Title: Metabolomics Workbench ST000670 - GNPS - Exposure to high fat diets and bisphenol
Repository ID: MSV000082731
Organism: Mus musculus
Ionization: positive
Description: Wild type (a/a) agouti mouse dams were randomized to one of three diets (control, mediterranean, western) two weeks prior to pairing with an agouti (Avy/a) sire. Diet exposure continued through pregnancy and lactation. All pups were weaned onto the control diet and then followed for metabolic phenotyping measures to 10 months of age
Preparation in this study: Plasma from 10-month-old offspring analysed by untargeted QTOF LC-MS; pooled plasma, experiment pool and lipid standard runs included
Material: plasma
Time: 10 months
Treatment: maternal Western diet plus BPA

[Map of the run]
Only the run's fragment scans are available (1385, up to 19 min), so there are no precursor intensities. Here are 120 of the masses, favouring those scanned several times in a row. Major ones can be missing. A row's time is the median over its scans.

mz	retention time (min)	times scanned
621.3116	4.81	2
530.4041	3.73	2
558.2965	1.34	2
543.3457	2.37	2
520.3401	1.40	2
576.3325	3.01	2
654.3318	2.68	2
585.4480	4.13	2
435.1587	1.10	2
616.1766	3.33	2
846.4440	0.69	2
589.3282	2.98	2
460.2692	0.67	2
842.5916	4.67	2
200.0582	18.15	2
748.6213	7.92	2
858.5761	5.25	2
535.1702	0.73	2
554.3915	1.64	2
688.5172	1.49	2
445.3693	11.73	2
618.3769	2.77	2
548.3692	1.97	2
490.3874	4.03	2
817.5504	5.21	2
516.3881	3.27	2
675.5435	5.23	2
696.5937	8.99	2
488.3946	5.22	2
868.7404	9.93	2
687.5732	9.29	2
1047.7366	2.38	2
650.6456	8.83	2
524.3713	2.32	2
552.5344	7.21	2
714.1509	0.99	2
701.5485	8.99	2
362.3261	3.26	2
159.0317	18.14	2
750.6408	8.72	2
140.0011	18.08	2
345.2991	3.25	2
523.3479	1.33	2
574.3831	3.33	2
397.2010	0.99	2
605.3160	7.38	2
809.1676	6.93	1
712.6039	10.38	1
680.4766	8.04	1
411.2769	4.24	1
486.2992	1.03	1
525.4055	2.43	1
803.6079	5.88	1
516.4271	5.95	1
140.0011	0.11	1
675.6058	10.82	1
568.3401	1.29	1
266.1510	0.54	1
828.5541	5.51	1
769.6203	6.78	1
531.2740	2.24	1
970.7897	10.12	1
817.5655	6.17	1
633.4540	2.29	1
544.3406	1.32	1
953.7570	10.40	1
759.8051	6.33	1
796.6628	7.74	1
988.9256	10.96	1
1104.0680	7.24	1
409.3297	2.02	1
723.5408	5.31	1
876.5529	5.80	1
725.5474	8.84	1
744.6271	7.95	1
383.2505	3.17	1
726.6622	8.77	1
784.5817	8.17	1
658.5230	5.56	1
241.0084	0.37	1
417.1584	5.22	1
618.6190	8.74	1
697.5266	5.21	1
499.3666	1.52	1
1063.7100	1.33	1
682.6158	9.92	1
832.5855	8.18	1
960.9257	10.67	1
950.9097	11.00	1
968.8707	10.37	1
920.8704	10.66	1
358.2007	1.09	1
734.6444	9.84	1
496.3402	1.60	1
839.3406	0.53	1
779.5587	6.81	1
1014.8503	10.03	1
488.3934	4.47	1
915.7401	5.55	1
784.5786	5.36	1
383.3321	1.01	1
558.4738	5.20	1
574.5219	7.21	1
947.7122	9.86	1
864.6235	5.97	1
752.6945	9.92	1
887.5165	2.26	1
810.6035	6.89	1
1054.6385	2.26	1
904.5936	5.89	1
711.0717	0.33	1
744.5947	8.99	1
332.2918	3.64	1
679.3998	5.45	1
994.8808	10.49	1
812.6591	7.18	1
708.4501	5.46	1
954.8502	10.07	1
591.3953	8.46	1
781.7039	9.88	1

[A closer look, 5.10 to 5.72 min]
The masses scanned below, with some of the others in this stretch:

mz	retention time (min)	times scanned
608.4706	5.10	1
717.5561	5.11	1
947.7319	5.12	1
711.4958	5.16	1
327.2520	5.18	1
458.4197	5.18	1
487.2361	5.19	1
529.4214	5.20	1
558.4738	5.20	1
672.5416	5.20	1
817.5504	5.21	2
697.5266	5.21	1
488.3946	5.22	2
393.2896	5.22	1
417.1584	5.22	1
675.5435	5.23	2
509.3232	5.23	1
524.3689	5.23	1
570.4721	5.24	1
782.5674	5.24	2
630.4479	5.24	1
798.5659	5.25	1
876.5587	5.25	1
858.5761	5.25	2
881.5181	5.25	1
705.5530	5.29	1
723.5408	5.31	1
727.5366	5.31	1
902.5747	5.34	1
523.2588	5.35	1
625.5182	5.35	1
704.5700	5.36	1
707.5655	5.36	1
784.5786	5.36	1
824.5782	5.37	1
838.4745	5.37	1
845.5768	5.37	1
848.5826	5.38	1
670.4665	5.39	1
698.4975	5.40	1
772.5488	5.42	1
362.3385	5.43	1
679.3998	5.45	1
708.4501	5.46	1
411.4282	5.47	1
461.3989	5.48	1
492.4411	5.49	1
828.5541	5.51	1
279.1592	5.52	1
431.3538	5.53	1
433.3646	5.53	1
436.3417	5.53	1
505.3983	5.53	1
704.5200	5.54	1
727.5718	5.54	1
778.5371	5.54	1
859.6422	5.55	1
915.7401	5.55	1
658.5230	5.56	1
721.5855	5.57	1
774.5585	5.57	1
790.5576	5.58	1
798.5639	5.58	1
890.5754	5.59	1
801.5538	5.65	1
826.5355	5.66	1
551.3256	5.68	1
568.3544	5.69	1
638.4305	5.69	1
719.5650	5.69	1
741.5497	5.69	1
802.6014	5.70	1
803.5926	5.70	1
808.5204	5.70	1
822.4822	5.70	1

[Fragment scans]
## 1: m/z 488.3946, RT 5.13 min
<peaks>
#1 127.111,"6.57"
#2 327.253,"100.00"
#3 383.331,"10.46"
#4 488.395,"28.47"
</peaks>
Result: Ion formula probably C27H54NO6+.
Fragment ions: 127.111 C8H15O+; 327.253 C19H35O4+; 488.395 C27H54NO6+ precursor

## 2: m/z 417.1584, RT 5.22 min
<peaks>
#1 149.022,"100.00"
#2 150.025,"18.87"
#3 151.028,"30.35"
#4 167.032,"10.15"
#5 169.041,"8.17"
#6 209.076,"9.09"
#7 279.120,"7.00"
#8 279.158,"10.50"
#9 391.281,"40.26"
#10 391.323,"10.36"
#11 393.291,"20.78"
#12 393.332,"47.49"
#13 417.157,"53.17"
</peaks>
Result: Ion formula probably C19H31O6P2+. This scan alone may not settle the call.

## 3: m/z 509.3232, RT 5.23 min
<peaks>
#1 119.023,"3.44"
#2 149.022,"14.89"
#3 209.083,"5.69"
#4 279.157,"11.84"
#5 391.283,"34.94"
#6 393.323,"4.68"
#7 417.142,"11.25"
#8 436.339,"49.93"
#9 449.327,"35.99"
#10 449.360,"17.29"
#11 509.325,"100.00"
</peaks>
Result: Ion formula C27H50KO6+; adduct and structure open. Another ion of the same compound would help confirm this.

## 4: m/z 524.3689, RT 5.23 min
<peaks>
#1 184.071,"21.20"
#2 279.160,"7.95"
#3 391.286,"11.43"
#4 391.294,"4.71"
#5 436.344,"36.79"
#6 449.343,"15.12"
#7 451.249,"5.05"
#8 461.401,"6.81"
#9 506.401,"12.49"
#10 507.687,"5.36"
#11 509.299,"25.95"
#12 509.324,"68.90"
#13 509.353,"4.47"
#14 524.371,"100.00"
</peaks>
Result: Ion formula C26H55NO7P+; adduct and structure open. This scan alone may not settle the call.

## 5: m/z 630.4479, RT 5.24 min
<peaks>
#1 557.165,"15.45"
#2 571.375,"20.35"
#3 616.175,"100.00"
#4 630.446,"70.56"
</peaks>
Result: Ion formula probably C32H66NNaO7P+. This scan alone may not settle the call. Much of the strong signal is not assigned to this ion.

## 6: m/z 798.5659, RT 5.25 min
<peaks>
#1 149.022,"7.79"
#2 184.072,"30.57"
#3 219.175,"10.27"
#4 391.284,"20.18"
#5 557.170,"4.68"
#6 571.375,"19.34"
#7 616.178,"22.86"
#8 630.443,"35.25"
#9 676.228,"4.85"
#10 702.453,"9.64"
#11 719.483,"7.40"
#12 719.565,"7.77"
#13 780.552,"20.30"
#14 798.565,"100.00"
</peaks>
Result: Ion formula probably C44H81NO9P+. Class: Glycerophospholipids.
Fragment ions: 184.072 C5H15NO4P+; 219.175 C15H23O+; 391.284 C24H39O4+; 571.375 C31H56O7P+; 780.552 C44H79NO8P+; 798.565 C44H81NO9P+ precursor

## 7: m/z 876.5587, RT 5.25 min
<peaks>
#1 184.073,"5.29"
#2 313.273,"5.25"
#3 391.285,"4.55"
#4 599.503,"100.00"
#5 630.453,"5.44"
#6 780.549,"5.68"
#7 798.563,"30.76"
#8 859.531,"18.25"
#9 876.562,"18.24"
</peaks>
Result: Ion formula probably C45H83NO13P+.
Fragment ions: 184.073 C5H15NO4P+; 313.273 C19H37O3+; 391.285 C24H39O4+; 599.503 C39H67O4+; 798.563 C44H81NO9P+; 859.531 C45H80O13P+; 876.562 C45H83NO13P+ precursor

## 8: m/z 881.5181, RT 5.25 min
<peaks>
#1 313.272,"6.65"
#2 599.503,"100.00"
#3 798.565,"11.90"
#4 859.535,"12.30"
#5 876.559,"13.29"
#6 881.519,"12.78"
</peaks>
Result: Probably PI 36:4, C45H79O13P, as [M+Na]+.
Fragment ions: 313.272 C19H37O3+; 881.519 C45H79NaO13P+ precursor

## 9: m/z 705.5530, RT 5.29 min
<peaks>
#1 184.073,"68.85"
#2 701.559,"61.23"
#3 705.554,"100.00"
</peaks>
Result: Ion C38H78N2O7P+, likely [M+H]+ of C38H77N2O7P; structure open.
Fragment ions: 184.073 C5H15NO4P+; 705.554 C38H78N2O7P+ precursor

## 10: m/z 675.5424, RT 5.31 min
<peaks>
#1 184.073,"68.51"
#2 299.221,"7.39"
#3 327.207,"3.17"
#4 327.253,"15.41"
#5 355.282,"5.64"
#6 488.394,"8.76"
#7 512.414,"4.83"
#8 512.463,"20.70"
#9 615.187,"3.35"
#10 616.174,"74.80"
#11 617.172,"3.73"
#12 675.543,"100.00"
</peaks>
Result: SM 32:1;O2, C37H75N2O6P, [M+H]+; sphingomyelin by its class-specific fragments.
Fragment ions: 184.073 C5H15NO4P+; 675.543 C37H76N2O6P+ precursor

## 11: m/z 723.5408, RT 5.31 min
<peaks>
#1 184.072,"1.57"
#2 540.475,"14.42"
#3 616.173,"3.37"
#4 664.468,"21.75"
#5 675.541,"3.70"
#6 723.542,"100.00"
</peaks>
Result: Ion C39H77N2NaO6P+, likely [M+Na]+ of C39H77N2O6P; structure open. Class: Sphingolipids.
Fragment ions: 664.468 C36H68NNaO6P+; 723.542 C39H77N2NaO6P+ precursor

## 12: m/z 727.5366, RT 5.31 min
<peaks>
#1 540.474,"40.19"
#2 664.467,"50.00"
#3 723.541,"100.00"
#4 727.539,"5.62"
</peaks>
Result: Comes out with scan 9, and together they fit one molecule, C38H77N2O7P, as [M+H]+ there and [M+Na]+ here. That would make the ion C38H77N2NaO7P+.

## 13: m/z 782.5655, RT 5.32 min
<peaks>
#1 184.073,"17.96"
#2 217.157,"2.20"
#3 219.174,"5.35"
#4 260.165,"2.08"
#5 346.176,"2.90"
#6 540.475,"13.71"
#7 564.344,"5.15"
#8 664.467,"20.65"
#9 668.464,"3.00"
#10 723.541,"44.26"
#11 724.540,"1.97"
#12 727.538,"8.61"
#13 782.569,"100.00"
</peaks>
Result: Ion formula C44H81NO8P+; adduct and structure open.

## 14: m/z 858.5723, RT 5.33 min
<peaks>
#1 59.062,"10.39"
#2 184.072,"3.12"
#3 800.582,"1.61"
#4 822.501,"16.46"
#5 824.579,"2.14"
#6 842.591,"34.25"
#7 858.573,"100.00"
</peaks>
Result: Ion formula probably C50H76N5O7+. Another ion of the same compound would help confirm this.

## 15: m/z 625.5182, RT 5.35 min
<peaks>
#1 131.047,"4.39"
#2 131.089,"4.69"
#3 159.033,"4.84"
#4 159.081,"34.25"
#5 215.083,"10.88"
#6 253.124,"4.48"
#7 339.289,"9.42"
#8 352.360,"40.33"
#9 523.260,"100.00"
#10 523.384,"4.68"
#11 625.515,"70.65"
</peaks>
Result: Reads as siloxane background ion. This scan alone may not settle the call.

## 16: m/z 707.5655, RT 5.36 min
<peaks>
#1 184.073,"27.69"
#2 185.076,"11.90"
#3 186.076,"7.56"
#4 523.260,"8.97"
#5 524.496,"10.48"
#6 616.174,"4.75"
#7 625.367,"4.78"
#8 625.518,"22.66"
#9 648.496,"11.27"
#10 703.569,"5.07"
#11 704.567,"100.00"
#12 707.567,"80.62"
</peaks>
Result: Reads as siloxane background ion. This scan alone may not settle the call.

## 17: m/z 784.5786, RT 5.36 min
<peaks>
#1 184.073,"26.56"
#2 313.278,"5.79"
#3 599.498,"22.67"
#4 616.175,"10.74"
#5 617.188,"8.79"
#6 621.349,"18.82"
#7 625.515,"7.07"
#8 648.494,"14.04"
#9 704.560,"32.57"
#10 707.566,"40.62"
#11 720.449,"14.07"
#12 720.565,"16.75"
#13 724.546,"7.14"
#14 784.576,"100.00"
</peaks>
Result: Ion formula probably C44H81NO8P+. The selected precursor is its M+2 isotope peak.

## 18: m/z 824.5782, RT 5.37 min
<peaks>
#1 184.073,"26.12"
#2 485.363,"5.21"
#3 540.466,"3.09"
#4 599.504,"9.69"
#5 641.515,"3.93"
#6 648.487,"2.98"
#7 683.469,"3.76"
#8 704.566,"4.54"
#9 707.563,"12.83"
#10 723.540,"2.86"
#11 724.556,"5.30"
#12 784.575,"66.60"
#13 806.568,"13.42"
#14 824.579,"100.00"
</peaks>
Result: Ion formula probably C46H83NO9P+.

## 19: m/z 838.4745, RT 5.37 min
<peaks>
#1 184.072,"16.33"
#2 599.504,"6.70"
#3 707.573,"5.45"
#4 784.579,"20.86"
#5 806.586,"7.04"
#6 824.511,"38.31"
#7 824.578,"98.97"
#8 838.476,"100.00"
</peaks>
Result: Ion formula probably C48H69KN3O7+. Another ion of the same compound would help confirm this. Much of the strong signal is not assigned to this ion.

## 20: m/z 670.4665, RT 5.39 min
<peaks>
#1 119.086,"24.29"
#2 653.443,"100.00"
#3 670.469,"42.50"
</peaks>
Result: Ion C40H64NO7+, likely [M+NH4]+ of C40H60O7; structure open.
Fragment ions: 119.086 C9H11+; 653.443 C40H61O7+; 670.469 C40H64NO7+ precursor

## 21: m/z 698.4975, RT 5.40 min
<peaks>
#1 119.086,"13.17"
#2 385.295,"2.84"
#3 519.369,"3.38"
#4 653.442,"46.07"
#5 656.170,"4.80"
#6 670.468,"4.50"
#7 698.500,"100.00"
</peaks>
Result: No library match. Formula candidates: C42H68NO7+ 0.17; C46H68NO2S+ 0.10. Losses from the precursor: C2H7N to 653.442. Low-mass fragments fit 119.086 C9H11+.

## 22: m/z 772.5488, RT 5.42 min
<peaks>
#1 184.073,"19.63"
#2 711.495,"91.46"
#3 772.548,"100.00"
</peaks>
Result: A weak lead: PC 34:3;O, C42H78NO9P, [M+H]+. This scan alone may not settle the call.
Fragment ions: 184.073 C5H15NO4P+; 711.495 C40H72O8P+; 772.548 C42H79NO9P+ precursor

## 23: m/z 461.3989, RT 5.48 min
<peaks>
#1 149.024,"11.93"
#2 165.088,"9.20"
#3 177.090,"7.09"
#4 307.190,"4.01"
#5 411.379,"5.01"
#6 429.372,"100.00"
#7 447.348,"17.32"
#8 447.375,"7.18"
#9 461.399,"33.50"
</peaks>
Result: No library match. Formula candidates: C30H53O3+ 0.44. Losses from the precursor: CH4O to 429.372.

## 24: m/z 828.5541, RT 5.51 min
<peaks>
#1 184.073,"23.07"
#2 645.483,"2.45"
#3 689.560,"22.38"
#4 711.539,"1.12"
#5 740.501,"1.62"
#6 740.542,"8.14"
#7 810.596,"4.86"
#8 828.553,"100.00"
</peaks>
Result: Ion C48H79NO8P+, likely [M+H]+ of C48H78NO8P; structure open.
Fragment ions: 184.073 C5H15NO4P+; 740.501 C44H71NO6P+; 828.553 C48H79NO8P+ precursor

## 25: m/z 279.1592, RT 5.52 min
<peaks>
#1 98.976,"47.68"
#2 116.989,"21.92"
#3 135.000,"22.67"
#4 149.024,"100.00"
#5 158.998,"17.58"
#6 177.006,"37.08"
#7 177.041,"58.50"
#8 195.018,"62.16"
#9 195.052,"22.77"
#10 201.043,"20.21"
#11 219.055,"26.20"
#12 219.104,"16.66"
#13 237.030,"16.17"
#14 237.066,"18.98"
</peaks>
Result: Ion C16H23O4+, likely [M+H]+ of C16H22O4; structure open. Much of the strong signal is not assigned to this ion.

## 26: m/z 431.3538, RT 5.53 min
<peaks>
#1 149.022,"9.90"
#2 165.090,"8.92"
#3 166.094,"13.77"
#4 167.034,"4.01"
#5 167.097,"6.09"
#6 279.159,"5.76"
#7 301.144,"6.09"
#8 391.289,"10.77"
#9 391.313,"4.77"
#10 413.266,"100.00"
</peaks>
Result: Ion formula probably C28H47O3+. This scan alone may not settle the call.

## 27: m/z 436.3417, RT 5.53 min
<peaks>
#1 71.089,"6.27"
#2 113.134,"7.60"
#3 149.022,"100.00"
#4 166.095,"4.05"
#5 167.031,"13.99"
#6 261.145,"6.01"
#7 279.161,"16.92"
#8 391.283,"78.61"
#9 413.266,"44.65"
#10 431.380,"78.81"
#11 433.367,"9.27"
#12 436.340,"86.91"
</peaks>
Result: Ion formula C26H46NO4+; adduct and structure open. This scan alone may not settle the call. Much of the strong signal is not assigned to this ion.

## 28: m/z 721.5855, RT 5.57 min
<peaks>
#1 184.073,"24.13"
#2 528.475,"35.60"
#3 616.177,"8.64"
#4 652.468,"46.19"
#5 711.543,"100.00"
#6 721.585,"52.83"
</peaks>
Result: Ion formula probably C39H82N2O7P+. This scan alone may not settle the call. Much of the strong signal is not assigned to this ion.

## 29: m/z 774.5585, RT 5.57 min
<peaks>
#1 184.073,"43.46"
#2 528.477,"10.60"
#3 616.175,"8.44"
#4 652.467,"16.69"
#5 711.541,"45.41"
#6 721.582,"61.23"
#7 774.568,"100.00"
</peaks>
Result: Ion formula probably C42H81NO9P+. This scan alone may not settle the call.

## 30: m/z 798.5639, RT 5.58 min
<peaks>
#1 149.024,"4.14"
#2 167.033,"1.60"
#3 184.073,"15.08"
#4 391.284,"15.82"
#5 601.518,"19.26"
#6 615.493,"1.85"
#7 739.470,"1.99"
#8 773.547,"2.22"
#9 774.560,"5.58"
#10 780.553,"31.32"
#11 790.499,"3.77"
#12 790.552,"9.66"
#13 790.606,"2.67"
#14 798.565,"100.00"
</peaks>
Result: Ion C44H81NO9P+, likely [M+H]+ of C44H80NO9P; structure open. Class: Glycerophospholipids.
Fragment ions: 149.024 C8H5O3+; 167.033 C8H7O4+; 184.073 C5H15NO4P+; 391.284 C24H39O4+; 601.518 C39H69O4+; 780.553 C44H79NO8P+; 798.565 C44H81NO9P+ precursor

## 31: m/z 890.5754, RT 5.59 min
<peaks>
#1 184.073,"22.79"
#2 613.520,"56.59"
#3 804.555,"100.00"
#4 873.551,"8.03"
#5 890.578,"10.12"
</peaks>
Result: Ion formula probably C46H85NO13P+.

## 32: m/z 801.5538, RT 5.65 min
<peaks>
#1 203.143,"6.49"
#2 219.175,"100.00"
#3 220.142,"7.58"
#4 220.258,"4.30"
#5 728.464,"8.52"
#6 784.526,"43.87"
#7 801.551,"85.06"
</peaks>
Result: Tentatively Irganox 3114, CC(C)(C)c1cc(Cn2c(=O)n(Cc3cc(C(C)(C)C)c(O)c(C(C)(C)C)c3)c(=O)n(Cc3cc(C(C)(C)C)c(O)c(C(C)(C)C)c3)c2=O)cc(C(C)(C)C)c1O (C48H69N3O6, [M+NH4]+). Class: Benzene and substituted derivatives.
Ranked candidates for C48H69N3O6 [M+NH4]+: 66% Irganox 3114, CC(C)(C)c1cc(Cn2c(=O)n(Cc3cc(C(C)(C)C)c(O)c(C(C)(C)C)c3)c(=O)n(Cc3cc(C(C)(C)C)c(O)c(C(C)(C)C)c3)c2=O)cc(C(C)(C)C)c1O; 34% other
Fragment ions: 203.143 C14H19O+; 219.175 C15H23O+; 728.464 C44H62N3O6+; 784.526 C48H70N3O6+; 801.551 C48H73N4O6+ precursor

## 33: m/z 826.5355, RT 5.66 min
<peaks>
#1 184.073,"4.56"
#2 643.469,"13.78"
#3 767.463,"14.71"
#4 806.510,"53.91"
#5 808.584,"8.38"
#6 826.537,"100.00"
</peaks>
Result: Ion formula C46H78NNaO8P+; adduct and structure open.

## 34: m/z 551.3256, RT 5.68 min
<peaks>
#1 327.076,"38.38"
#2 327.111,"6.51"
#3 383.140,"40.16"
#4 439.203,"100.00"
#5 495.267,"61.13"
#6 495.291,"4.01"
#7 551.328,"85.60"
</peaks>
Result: Tentatively bis(2,4-ditert-butylphenyl) phenyl phosphate, CC(C)(C)c1ccc(OP(=O)(Oc2ccccc2)Oc2ccc(C(C)(C)C)cc2C(C)(C)C)c(C(C)(C)C)c1 (C34H47O4P, [M+H]+).
Ranked candidates for C34H47O4P [M+H]+: 55% bis(2,4-ditert-butylphenyl) phenyl phosphate, CC(C)(C)c1ccc(OP(=O)(Oc2ccccc2)Oc2ccc(C(C)(C)C)cc2C(C)(C)C)c(C(C)(C)C)c1; 45% other
Fragment ions: 327.076 C18H16O4P+; 383.140 C22H24O4P+; 439.203 C26H32O4P+; 495.267 C30H40O4P+; 551.328 C34H48O4P+ precursor

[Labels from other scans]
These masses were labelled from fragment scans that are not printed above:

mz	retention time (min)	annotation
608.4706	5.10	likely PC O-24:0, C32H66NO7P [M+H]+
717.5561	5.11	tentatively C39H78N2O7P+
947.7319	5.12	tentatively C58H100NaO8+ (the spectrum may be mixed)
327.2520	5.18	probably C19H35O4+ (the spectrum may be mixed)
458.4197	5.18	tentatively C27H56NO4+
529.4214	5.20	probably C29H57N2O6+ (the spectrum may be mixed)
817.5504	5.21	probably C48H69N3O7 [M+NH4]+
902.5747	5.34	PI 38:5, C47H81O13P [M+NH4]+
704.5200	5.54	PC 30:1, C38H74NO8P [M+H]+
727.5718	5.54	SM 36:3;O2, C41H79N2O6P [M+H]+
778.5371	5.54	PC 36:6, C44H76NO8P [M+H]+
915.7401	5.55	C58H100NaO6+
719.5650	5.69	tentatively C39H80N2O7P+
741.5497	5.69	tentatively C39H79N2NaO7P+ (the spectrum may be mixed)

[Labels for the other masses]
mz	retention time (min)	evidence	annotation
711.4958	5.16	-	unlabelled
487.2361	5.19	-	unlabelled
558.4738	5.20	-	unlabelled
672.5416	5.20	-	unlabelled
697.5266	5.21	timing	probably [M+Na]+ of the molecule that gives 675.5435 (SM 32:1;O2)
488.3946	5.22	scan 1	tentatively C27H54NO6+
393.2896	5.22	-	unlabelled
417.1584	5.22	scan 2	tentatively C19H31O6P2+
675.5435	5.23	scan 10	SM 32:1;O2, C37H75N2O6P [M+H]+
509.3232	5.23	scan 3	probably C27H50KO6+
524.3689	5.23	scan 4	probably C26H55NO7P+
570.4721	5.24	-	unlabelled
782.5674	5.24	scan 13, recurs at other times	probably C44H81NO8P+ (perhaps background, or a peak's tail)
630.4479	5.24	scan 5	tentatively C32H66NNaO7P+ (the spectrum may be mixed)
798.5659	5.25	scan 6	tentatively C44H81NO9P+
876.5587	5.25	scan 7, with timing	probably [M+NH4]+ of the molecule that gives 881.5181 (likely PI 36:4)
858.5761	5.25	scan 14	tentatively C50H76N5O7+
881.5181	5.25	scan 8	likely PI 36:4, C45H79O13P [M+Na]+
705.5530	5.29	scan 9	probably C38H77N2O7P [M+H]+
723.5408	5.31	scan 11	probably C39H77N2O6P [M+Na]+
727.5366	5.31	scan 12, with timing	probably [M+Na]+ of the molecule that gives 705.5530 (C38H77N2O7P)
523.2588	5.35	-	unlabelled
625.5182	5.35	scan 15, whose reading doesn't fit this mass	unlabelled
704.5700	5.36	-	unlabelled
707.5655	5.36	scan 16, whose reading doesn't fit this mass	unlabelled
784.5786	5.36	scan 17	perhaps an isotope peak of C44H81NO8P+
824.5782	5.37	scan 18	tentatively C46H83NO9P+
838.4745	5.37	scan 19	tentatively C48H69KN3O7+ (the spectrum may be mixed)
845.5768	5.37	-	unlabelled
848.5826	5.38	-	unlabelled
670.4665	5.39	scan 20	probably C40H60O7 [M+NH4]+
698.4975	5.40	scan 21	unlabelled
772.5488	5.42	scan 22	tentatively PC 34:3;O, C42H78NO9P [M+H]+
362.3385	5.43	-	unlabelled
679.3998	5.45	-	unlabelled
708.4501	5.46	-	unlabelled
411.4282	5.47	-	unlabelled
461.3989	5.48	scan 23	unlabelled
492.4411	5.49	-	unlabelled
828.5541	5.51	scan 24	probably C48H78NO8P [M+H]+
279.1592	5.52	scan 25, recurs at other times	probably C16H22O4 [M+H]+ (the spectrum may be mixed) (perhaps background, or a peak's tail)
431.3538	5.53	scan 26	tentatively C28H47O3+
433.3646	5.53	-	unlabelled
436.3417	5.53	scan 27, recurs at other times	probably C26H46NO4+ (the spectrum may be mixed) (perhaps background, or a peak's tail)
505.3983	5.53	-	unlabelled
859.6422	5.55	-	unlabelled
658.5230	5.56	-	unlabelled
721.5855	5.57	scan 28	tentatively C39H82N2O7P+ (the spectrum may be mixed)
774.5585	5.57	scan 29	tentatively C42H81NO9P+
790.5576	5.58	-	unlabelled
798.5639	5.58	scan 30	probably C44H80NO9P [M+H]+
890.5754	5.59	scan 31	tentatively C46H85NO13P+
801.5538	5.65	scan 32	tentatively Irganox 3114, C48H69N3O6 [M+NH4]+, usually a lab contaminant
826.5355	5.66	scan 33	probably C46H78NNaO8P+
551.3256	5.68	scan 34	tentatively bis(2,4-ditert-butylphenyl) phenyl phosphate, C34H47O4P [M+H]+, usually a lab contaminant
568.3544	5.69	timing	probably [M+NH4]+ of the molecule that gives 551.3256 (tentatively bis(2,4-ditert-butylphenyl) phenyl phosphate), usually a lab contaminant
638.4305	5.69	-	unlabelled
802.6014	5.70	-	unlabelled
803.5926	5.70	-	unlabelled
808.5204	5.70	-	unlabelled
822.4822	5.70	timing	probably [M+K]+ of the molecule that gives 801.5538 (tentatively Irganox 3114), usually a lab contaminant

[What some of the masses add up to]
- At 5.23 min, 2 masses probably come from one molecule, SM 32:1;O2 (C37H75N2O6P): 675.5435 [M+H]+ and 697.5266 [M+Na]+.
- At 5.25 min, 2 masses probably come from one molecule, likely PI 36:4 (C45H79O13P): 881.5181 [M+Na]+ and 876.5587 [M+NH4]+.
- At 5.29 min, 2 masses probably come from one molecule, C38H77N2O7P: 705.5530 [M+H]+ and 727.5366 [M+Na]+.
- At 5.65 min, 2 masses probably come from one molecule, tentatively Irganox 3114 (C48H69N3O6), usually a lab contaminant: 801.5538 [M+NH4]+ and 822.4822 [M+K]+.
- At 5.68 min, 2 masses probably come from one molecule, tentatively bis(2,4-ditert-butylphenyl) phenyl phosphate (C34H47O4P), usually a lab contaminant: 551.3256 [M+H]+ and 568.3544 [M+NH4]+.